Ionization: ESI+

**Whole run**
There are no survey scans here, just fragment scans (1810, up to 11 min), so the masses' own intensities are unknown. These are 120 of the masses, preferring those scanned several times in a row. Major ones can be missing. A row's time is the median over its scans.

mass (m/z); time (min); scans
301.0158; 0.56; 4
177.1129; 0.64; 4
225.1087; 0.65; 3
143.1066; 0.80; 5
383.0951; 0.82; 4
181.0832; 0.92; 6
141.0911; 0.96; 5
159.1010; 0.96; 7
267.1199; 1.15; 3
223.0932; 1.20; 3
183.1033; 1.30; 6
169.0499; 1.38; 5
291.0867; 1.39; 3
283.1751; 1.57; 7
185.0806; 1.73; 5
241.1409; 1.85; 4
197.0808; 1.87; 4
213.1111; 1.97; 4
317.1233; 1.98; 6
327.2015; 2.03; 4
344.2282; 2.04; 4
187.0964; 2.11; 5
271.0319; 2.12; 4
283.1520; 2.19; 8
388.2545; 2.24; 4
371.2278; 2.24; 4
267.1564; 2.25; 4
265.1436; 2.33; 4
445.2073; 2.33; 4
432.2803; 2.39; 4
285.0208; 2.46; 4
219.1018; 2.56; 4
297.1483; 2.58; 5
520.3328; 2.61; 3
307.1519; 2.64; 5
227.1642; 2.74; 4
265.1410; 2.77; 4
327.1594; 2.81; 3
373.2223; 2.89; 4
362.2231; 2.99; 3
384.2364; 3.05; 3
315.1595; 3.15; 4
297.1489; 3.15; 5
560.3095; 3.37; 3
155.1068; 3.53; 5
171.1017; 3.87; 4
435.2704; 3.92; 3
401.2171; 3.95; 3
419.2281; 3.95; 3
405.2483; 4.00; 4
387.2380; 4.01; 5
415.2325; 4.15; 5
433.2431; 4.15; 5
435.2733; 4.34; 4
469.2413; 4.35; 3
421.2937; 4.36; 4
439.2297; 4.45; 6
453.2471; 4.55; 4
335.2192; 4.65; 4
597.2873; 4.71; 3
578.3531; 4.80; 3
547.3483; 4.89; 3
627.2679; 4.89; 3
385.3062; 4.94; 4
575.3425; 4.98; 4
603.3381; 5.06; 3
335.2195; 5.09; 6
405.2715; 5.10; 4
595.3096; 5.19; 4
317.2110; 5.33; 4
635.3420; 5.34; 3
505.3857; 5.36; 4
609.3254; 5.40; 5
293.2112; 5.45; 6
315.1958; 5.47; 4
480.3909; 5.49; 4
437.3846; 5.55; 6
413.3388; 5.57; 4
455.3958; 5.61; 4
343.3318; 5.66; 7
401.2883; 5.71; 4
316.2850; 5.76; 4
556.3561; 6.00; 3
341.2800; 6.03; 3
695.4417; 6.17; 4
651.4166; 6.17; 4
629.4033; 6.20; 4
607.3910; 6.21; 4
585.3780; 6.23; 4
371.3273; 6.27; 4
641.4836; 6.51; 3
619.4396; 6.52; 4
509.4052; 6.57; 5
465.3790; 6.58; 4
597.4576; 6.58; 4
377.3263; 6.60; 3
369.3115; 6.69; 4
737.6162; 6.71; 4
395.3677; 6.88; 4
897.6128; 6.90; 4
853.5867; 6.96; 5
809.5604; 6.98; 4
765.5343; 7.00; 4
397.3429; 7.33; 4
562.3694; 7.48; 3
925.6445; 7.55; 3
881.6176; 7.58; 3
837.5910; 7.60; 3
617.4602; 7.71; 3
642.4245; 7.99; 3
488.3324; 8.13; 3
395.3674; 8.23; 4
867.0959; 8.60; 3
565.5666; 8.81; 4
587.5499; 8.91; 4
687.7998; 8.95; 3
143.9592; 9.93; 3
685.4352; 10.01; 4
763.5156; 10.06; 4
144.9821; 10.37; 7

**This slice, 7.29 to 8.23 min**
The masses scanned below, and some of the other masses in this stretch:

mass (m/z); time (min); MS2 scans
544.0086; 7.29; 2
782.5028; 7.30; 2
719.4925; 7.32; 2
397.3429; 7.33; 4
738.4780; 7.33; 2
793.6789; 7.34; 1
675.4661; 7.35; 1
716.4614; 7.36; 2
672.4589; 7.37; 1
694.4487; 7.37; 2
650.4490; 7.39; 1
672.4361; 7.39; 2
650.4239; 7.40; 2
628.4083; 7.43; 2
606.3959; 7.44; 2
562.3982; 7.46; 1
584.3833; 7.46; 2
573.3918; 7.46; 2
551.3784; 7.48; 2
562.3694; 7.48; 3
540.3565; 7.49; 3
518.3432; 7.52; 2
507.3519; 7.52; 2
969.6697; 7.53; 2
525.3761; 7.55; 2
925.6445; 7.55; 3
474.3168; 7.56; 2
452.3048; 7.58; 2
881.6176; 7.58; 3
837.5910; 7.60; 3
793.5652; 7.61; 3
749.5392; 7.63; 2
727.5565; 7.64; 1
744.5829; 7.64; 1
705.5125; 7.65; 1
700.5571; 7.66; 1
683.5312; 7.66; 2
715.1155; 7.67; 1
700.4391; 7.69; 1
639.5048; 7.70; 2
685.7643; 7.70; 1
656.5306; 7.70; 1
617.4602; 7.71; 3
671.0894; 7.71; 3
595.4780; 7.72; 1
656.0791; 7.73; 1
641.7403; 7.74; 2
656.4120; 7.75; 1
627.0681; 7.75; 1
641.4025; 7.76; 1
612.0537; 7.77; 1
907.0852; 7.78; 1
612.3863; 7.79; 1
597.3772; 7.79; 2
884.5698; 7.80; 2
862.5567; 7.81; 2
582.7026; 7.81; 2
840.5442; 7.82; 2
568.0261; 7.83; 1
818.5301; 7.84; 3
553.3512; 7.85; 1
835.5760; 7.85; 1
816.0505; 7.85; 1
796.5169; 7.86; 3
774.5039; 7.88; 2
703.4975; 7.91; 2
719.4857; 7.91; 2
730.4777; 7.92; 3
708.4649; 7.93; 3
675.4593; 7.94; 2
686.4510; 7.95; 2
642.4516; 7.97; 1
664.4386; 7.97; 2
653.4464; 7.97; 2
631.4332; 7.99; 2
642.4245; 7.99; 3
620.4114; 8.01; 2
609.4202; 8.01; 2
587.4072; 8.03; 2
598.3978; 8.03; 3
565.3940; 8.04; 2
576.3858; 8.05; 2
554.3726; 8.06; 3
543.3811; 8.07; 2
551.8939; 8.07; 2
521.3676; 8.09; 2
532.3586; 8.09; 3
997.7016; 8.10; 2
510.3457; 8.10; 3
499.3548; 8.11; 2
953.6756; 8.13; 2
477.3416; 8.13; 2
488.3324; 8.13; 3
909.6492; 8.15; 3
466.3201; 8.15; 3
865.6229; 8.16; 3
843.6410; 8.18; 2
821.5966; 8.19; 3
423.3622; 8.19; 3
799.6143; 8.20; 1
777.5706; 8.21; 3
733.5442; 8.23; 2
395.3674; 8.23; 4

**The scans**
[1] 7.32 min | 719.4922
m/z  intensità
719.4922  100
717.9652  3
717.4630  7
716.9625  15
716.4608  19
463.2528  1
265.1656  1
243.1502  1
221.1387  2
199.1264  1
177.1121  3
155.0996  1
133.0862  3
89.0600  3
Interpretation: Tentative composition C36H72NaO12+.

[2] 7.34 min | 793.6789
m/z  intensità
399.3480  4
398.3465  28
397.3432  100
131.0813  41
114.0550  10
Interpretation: Tentative composition C46H89N4O6+. Another ion of the same compound would help confirm this. (p = 0.68).
Fragment ions:
397.3432: C23H45N2O3+
131.0813: C5H11N2O2+
114.0550: C5H8NO2+

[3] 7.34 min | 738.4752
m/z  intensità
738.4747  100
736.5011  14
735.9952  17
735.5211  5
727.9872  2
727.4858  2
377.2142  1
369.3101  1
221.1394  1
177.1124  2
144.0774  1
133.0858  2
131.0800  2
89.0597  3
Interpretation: Fragments with one fitting formula: 133.0858 C6H13O3+, 89.0597 C4H9O2+. Often a marker: 89.0597 (polyethylene glycol unit); isomers are possible.

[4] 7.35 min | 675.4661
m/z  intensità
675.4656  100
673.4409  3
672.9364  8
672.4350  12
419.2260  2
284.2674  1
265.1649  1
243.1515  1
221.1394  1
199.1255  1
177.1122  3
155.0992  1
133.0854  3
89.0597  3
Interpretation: Tentative composition C34H68NaO11+.

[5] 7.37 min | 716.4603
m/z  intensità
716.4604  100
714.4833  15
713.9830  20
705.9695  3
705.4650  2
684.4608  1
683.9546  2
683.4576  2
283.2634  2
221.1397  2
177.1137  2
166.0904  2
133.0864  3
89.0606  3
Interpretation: Tentative composition C34H70NO12S+. A better scan would help confirm this.

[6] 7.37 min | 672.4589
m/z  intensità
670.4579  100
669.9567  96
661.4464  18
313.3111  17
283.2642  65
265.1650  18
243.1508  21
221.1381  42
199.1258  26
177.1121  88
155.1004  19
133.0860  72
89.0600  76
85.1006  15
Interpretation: Fragments with one fitting formula: 133.0860 C6H13O3+, 89.0600 C4H9O2+, 85.1006 C6H13+. Often a marker: 133.0860 (polyethylene glycol unit), 89.0600 (polyethylene glycol unit); isomers are possible.

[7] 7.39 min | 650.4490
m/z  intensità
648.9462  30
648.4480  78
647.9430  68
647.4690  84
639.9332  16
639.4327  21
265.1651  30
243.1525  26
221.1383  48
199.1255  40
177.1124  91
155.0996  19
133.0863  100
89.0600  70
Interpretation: Fragments with one fitting formula: 133.0863 C6H13O3+, 89.0600 C4H9O2+. Often a marker: 133.0863 (polyethylene glycol unit), 89.0600 (polyethylene glycol unit); isomers are possible.

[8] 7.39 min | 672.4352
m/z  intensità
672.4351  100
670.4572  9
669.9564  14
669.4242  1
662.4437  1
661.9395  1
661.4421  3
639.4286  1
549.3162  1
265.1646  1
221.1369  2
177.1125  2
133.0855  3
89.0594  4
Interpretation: Fragments with one fitting formula: 89.0594 C4H9O2+. Often a marker: 89.0594 (polyethylene glycol unit); isomers are possible.

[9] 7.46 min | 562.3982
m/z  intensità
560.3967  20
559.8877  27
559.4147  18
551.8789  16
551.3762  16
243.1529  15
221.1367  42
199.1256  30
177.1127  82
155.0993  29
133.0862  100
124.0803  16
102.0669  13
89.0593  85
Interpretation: Fragments with one fitting formula: 133.0862 C6H13O3+, 89.0593 C4H9O2+. Often a marker: 133.0862 (polyethylene glycol unit), 89.0593 (polyethylene glycol unit); isomers are possible.

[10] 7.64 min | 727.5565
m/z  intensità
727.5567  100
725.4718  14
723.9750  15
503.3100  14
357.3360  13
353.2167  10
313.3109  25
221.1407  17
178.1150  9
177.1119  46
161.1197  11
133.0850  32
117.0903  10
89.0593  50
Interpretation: C38H79O12+; most likely C38H78O12 as [M+H]+. No structure assigned. (p = 0.78). Class: Organooxygen compounds.
Fragment ions:
727.5567: C38H79O12+ (precursor)
357.3360: C22H45O3+
353.2167: C16H33O8+
313.3109: C20H41O2+
133.0850: C6H13O3+
117.0903: C6H13O2+
89.0593: C4H9O2+
Structure candidates for C38H78O12 [M+H]+, most likely first:
0.38 CCCCCCCCCCCCCCCCOCCOCCOCCOCCOCCOCCOCCOCCOCCOCCOCCO
0.62 other

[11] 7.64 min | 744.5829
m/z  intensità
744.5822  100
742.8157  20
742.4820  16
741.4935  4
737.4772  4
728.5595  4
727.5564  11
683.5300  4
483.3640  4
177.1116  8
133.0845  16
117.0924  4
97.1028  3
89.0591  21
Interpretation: Comes out with scan 10, and the two masses fit one molecule, C38H78O12, as [M+H]+ there and [M+NH4]+ here. Tentatively CCCCCCCCCCCCCCCCOCCOCCOCCOCCOCCOCCOCCOCCOCCOCCOCCO or a related isomer (C38H78O12, [M+NH4]+).

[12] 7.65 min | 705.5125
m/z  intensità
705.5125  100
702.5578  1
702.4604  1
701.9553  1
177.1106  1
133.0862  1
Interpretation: Tentative composition C36H74NaO11+. Another ion of the same compound would help confirm this.

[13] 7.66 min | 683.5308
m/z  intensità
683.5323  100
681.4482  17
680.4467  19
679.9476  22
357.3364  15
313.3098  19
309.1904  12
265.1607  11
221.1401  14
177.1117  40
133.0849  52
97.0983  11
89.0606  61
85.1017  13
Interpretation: Tentative composition C36H75O11+. A better scan would help confirm this.

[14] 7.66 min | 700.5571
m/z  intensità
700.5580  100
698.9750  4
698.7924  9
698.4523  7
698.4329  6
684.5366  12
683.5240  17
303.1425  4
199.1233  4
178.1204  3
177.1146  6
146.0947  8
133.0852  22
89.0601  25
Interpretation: Tentative composition C36H78NO11+. (p = 0.78).
Fragment ions:
700.5580: C36H78NO11+ (precursor)
303.1425: C14H23O7+
133.0852: C6H13O3+
89.0601: C4H9O2+

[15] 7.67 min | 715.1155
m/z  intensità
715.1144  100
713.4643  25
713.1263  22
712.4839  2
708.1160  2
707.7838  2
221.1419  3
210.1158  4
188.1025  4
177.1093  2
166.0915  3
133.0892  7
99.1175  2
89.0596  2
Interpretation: Fragments with one fitting formula: 99.1175 C7H15+, 89.0596 C4H9O2+.

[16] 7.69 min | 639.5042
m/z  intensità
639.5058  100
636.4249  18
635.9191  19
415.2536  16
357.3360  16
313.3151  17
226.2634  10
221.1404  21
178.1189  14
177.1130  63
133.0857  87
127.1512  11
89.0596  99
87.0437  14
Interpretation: Tentative composition C34H71O10+. A better scan would help confirm this. (p = 0.78).
Fragment ions:
639.5058: C34H71O10+ (precursor)
415.2536: C18H39O10+
357.3360: C22H45O3+
87.0437: C4H7O2+
Structure candidates for C34H70O10 [M+H]+, most likely first:
0.15 CCCCCCCCCCCCCCCCOCCOCCOCCOCCOCCOCCOCCOCCOCCO
0.04 CC(C)(C)OCCCCCCCCCCCCCCOCCOCCOCCOCCOCCOCCOCCOCCO
0.81 other

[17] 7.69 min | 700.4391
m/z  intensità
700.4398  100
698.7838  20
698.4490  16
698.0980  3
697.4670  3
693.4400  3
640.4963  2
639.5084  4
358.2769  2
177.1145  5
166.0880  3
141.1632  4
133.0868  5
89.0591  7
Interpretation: Fragments with one fitting formula: 141.1632 C10H21+, 89.0591 C4H9O2+. Often a marker: 89.0591 (polyethylene glycol unit); isomers are possible.

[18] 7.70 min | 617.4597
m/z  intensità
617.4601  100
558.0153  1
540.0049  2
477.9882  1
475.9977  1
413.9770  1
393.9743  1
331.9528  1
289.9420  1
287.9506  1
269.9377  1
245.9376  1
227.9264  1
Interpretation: Ion formula C32H66NaO9+; adduct and structure open. Another ion of the same compound would help confirm this.

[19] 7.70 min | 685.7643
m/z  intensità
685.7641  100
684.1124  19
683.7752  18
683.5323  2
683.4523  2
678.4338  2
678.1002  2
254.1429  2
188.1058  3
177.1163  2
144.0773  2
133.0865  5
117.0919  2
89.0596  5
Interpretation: Fragments with one fitting formula: 133.0865 C6H13O3+, 89.0596 C4H9O2+. Often a marker: 133.0865 (polyethylene glycol unit), 89.0596 (polyethylene glycol unit); isomers are possible.

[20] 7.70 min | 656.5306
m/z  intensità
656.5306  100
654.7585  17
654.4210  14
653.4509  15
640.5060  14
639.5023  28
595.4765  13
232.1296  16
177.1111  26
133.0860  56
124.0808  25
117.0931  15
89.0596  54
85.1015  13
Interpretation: C34H74NO10+; most likely C34H70O10 as [M+NH4]+. No structure assigned.

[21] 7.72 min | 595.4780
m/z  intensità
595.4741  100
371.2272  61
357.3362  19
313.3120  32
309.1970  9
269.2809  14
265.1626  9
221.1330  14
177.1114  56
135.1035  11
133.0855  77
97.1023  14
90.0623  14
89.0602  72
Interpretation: Fragments with one fitting formula: 89.0602 C4H9O2+. Often a marker: 89.0602 (polyethylene glycol unit); isomers are possible.

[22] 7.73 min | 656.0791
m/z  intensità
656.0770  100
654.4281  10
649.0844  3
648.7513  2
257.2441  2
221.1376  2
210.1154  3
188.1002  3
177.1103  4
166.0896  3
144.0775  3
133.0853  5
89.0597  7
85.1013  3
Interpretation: Fragments with one fitting formula: 89.0597 C4H9O2+, 85.1013 C6H13+. Often a marker: 89.0597 (polyethylene glycol unit); isomers are possible.

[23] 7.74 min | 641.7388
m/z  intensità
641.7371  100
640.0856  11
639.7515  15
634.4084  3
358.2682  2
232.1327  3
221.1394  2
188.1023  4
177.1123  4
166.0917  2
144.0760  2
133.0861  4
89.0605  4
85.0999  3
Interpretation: Fragments with one fitting formula: 144.0760 C5H10N3O2+, 133.0861 C6H13O3+. Often a marker: 133.0861 (polyethylene glycol unit); isomers are possible.

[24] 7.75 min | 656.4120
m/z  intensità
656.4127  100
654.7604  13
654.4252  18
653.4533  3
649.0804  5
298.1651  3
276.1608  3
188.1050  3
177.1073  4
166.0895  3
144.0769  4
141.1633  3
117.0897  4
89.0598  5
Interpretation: Fragments with one fitting formula: 144.0769 C5H10N3O2+, 141.1633 C10H21+, 89.0598 C4H9O2+. Often a marker: 89.0598 (polyethylene glycol unit); isomers are possible.

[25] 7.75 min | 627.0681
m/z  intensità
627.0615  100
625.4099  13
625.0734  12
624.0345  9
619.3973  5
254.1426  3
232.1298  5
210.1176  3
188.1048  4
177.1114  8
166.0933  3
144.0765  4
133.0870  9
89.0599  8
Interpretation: Fragments with one fitting formula: 144.0765 C5H10N3O2+, 89.0599 C4H9O2+. Often a marker: 89.0599 (polyethylene glycol unit); isomers are possible.

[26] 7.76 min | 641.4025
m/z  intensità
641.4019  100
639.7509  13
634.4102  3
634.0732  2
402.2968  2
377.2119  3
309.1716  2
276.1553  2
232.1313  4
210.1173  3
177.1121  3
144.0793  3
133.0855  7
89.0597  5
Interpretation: Tentative composition C36H58NaO8+. A better scan would help confirm this.

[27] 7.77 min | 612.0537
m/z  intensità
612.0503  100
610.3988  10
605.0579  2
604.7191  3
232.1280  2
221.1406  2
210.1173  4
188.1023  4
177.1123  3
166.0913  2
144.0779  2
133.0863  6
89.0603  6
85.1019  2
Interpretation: Fragments with one fitting formula: 133.0863 C6H13O3+, 89.0603 C4H9O2+, 85.1019 C6H13+. Often a marker: 133.0863 (polyethylene glycol unit), 89.0603 (polyethylene glycol unit); isomers are possible.

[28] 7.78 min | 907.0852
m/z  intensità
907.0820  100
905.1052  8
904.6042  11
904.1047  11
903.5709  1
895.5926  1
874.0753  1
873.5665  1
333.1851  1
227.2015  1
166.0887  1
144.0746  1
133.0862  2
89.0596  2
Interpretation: Fragments with one fitting formula: 133.0862 C6H13O3+, 89.0596 C4H9O2+. Often a marker: 133.0862 (polyethylene glycol unit), 89.0596 (polyethylene glycol unit); isomers are possible.

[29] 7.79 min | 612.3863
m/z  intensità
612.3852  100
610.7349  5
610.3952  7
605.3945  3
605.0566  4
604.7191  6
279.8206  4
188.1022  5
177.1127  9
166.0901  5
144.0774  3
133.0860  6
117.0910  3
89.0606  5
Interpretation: Fragments with one fitting formula: 133.0860 C6H13O3+, 117.0910 C6H13O2+. Often a marker: 133.0860 (polyethylene glycol unit); isomers are possible.

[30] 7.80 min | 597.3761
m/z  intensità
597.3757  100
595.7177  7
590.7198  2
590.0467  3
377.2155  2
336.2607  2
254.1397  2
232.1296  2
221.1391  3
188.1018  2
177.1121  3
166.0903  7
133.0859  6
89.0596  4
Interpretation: Fragments with one fitting formula: 133.0859 C6H13O3+, 89.0596 C4H9O2+. Often a marker: 133.0859 (polyethylene glycol unit), 89.0596 (polyethylene glycol unit); isomers are possible.

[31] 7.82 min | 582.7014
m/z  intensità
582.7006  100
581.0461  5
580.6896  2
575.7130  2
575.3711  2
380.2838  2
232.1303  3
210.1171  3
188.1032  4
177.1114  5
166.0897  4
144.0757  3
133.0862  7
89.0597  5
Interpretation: Fragments with one fitting formula: 133.0862 C6H13O3+, 89.0597 C4H9O2+. Often a marker: 133.0862 (polyethylene glycol unit), 89.0597 (polyethylene glycol unit); isomers are possible.

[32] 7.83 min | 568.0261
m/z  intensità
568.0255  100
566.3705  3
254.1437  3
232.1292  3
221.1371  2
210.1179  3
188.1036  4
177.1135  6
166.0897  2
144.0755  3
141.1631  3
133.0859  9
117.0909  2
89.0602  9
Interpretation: Fragments with one fitting formula: 141.1631 C10H21+, 133.0859 C6H13O3+, 117.0909 C6H13O2+, 89.0602 C4H9O2+. Often a marker: 133.0859 (polyethylene glycol unit), 89.0602 (polyethylene glycol unit); isomers are possible.

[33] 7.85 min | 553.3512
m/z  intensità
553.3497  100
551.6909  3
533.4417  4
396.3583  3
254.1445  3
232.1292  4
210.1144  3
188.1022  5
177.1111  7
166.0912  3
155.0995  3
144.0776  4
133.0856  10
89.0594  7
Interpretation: Tentative composition C32H50NaO6+. A better scan would help confirm this.

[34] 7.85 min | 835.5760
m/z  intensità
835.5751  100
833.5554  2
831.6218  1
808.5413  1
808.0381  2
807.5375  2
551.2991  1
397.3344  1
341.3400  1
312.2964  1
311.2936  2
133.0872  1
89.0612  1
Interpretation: Tentative composition C42H84NaO14+. Another ion of the same compound would help confirm this.

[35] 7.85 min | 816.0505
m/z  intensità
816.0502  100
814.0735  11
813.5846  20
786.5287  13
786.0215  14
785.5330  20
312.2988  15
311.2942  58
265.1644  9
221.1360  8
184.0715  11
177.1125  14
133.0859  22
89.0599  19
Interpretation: Fragments with one fitting formula: 133.0859 C6H13O3+, 89.0599 C4H9O2+. Often a marker: 133.0859 (polyethylene glycol unit), 89.0599 (polyethylene glycol unit); isomers are possible.

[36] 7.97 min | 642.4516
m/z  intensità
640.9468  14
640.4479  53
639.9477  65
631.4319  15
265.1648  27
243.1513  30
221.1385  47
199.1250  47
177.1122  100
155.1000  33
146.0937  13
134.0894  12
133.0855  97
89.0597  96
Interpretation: Fragments with one fitting formula: 89.0597 C4H9O2+. Often a marker: 89.0597 (polyethylene glycol unit); isomers are possible.

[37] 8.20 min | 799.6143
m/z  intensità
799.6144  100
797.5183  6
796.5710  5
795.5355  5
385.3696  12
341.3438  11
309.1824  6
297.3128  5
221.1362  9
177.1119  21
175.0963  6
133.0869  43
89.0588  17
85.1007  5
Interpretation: Tentative composition C42H87O13+. A better scan would help confirm this.

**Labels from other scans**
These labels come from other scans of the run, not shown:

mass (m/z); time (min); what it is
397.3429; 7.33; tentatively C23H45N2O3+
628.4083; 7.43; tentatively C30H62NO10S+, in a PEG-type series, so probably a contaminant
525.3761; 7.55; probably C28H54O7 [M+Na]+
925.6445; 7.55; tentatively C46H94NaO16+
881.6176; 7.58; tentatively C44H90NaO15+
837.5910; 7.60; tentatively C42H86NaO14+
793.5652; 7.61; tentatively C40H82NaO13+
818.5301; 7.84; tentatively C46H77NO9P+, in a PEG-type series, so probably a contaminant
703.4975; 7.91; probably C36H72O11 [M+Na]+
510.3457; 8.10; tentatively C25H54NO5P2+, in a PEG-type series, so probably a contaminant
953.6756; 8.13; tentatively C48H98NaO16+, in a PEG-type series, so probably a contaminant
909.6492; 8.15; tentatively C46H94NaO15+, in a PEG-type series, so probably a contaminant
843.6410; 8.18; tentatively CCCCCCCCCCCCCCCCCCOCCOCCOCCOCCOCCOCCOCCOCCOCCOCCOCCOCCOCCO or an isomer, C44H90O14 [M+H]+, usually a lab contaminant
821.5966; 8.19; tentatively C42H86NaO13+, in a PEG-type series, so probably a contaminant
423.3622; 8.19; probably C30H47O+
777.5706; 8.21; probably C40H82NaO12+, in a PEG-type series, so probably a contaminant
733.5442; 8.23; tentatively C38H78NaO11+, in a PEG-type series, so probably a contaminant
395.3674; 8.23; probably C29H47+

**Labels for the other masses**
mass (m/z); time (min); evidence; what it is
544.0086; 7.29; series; probably a PEG-type polymer or detergent, one of a series with steps of C2H4O
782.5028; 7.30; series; probably a PEG-type polymer or detergent, one of a series with steps of C2H4O
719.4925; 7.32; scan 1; tentatively C36H72NaO12+
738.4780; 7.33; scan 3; unlabelled
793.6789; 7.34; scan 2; tentatively C46H89N4O6+
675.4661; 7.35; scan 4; tentatively C34H68NaO11+
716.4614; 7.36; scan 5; tentatively C34H70NO12S+, in a PEG-type series, so probably a contaminant
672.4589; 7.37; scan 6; unlabelled
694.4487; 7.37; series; probably a PEG-type polymer or detergent, one of a series with steps of C2H4O
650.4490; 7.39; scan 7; unlabelled
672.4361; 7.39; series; probably a PEG-type polymer or detergent, one of a series with steps of C2H4O
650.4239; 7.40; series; probably a PEG-type polymer or detergent, one of a series with steps of C2H4O
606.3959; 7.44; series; probably a PEG-type polymer or detergent, one of a series with steps of C2H4O
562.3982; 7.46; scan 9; unlabelled
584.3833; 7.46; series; probably a PEG-type polymer or detergent, one of a series with steps of C2H4O
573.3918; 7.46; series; probably a PEG-type polymer or detergent, one of a series with steps of C2H4O
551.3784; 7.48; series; probably a PEG-type polymer or detergent, one of a series with steps of C2H4O
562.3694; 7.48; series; probably a PEG-type polymer or detergent, one of a series with steps of C2H4O
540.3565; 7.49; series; probably a PEG-type polymer or detergent, one of a series with steps of C2H4O
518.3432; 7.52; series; probably a PEG-type polymer or detergent, one of a series with steps of C2H4O
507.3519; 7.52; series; probably a PEG-type polymer or detergent, one of a series with steps of C2H4O
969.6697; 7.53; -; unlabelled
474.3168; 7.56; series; probably a PEG-type polymer or detergent, one of a series with steps of C2H4O
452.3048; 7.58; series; probably a PEG-type polymer or detergent, one of a series with steps of C2H4O
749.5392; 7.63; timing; probably [M+Na]+ of the molecule that gives 744.5829 (C38H78O12), usually a lab contaminant
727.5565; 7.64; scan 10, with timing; probably [M+H]+ of the molecule that gives 744.5829 (C38H78O12), usually a lab contaminant
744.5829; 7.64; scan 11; tentatively CCCCCCCCCCCCCCCCOCCOCCOCCOCCOCCOCCOCCOCCOCCOCCOCCO or an isomer, C38H78O12 [M+NH4]+, usually a lab contaminant
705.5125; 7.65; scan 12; tentatively C36H74NaO11+
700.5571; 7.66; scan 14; tentatively C36H78NO11+
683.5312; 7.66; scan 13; tentatively C36H75O11+
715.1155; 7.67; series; probably a PEG-type polymer or detergent, one of a series with steps of C2H4O
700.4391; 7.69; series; probably a PEG-type polymer or detergent, one of a series with steps of C2H4O
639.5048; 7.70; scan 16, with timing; probably [M+H]+ of the molecule that gives 656.5306 (C34H70O10)
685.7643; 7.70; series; probably a PEG-type polymer or detergent, one of a series with steps of C2H4O
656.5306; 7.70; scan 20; probably C34H70O10 [M+NH4]+
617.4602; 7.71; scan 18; probably C32H66NaO9+
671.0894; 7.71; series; probably a PEG-type polymer or detergent, one of a series with steps of C2H4O
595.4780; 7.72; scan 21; unlabelled
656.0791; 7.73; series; probably a PEG-type polymer or detergent, one of a series with steps of C2H4O
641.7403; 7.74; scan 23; unlabelled
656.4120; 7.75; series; probably a PEG-type polymer or detergent, one of a series with steps of C2H4O
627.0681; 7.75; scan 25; unlabelled
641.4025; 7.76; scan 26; tentatively C36H58NaO8+, in a PEG-type series, so probably a contaminant
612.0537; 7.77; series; probably a PEG-type polymer or detergent, one of a series with steps of C2H4O
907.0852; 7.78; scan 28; unlabelled
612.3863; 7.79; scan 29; unlabelled
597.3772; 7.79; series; probably a PEG-type polymer or detergent, one of a series with steps of C2H4O
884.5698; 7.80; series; probably a PEG-type polymer or detergent, one of a series with steps of C2H4O
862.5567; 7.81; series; probably a PEG-type polymer or detergent, one of a series with steps of C2H4O
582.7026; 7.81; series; probably a PEG-type polymer or detergent, one of a series with steps of C2H4O
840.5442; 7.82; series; probably a PEG-type polymer or detergent, one of a series with steps of C2H4O
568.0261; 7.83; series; probably a PEG-type polymer or detergent, one of a series with steps of C2H4O
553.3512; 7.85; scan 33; tentatively C32H50NaO6+, in a PEG-type series, so probably a contaminant
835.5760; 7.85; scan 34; tentatively C42H84NaO14+
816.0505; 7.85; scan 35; unlabelled
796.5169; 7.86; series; probably a PEG-type polymer or detergent, one of a series with steps of C2H4O
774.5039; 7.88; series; probably a PEG-type polymer or detergent, one of a series with steps of C2H4O
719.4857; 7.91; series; probably a PEG-type polymer or detergent, one of a series with steps of C2H4O
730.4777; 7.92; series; probably a PEG-type polymer or detergent, one of a series with steps of C2H4O
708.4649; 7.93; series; probably a PEG-type polymer or detergent, one of a series with steps of C2H4O
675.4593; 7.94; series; probably a PEG-type polymer or detergent, one of a series with steps of C2H4O
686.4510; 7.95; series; probably a PEG-type polymer or detergent, one of a series with steps of C2H4O
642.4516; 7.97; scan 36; unlabelled
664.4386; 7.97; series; probably a PEG-type polymer or detergent, one of a series with steps of C2H4O
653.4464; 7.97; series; probably a PEG-type polymer or detergent, one of a series with steps of C2H4O
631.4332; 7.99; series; probably a PEG-type polymer or detergent, one of a series with steps of C2H4O
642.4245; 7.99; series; probably a PEG-type polymer or detergent, one of a series with steps of C2H4O
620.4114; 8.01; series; probably a PEG-type polymer or detergent, one of a series with steps of C2H4O
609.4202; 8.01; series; probably a PEG-type polymer or detergent, one of a series with steps of C2H4O
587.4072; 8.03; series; probably a PEG-type polymer or detergent, one of a series with steps of C2H4O
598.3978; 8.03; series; probably a PEG-type polymer or detergent, one of a series with steps of C2H4O
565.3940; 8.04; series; probably a PEG-type polymer or detergent, one of a series with steps of C2H4O
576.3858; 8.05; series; probably a PEG-type polymer or detergent, one of a series with steps of C2H4O
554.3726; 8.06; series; probably a PEG-type polymer or detergent, one of a series with steps of C2H4O
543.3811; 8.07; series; probably a PEG-type polymer or detergent, one of a series with steps of C2H4O
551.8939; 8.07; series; probably a PEG-type polymer or detergent, one of a series with steps of C2H4O
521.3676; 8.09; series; probably a PEG-type polymer or detergent, one of a series with steps of C2H4O
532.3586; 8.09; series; probably a PEG-type polymer or detergent, one of a series with steps of C2H4O
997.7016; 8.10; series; probably a PEG-type polymer or detergent, one of a series with steps of C2H4O
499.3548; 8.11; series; probably a PEG-type polymer or detergent, one of a series with steps of C2H4O
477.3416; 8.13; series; probably a PEG-type polymer or detergent, one of a series with steps of C2H4O
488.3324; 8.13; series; probably a PEG-type polymer or detergent, one of a series with steps of C2H4O
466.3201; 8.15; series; probably a PEG-type polymer or detergent, one of a series with steps of C2H4O
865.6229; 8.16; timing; probably [M+Na]+ of the molecule that gives 843.6410 (C44H90O14), usually a lab contaminant
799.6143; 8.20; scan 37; tentatively C42H87O13+

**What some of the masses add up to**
- At 7.64 min, 3 masses probably come from one molecule, tentatively CCCCCCCCCCCCCCCCOCCOCCOCCOCCOCCOCCOCCOCCOCCOCCOCCO or an isomer (C38H78O12), usually a lab contaminant: 744.5829 [M+NH4]+, 727.5565 [M+H]+ and 749.5392 [M+Na]+.
- At 7.70 min, 2 masses probably come from one molecule, C34H70O10: 656.5306 [M+NH4]+ and 639.5048 [M+H]+.
- At 8.18 min, 2 masses probably come from one molecule, tentatively CCCCCCCCCCCCCCCCCCOCCOCCOCCOCCOCCOCCOCCOCCOCCOCCOCCOCCOCCO or an isomer (C44H90O14), usually a lab contaminant: 843.6410 [M+H]+ and 865.6229 [M+Na]+.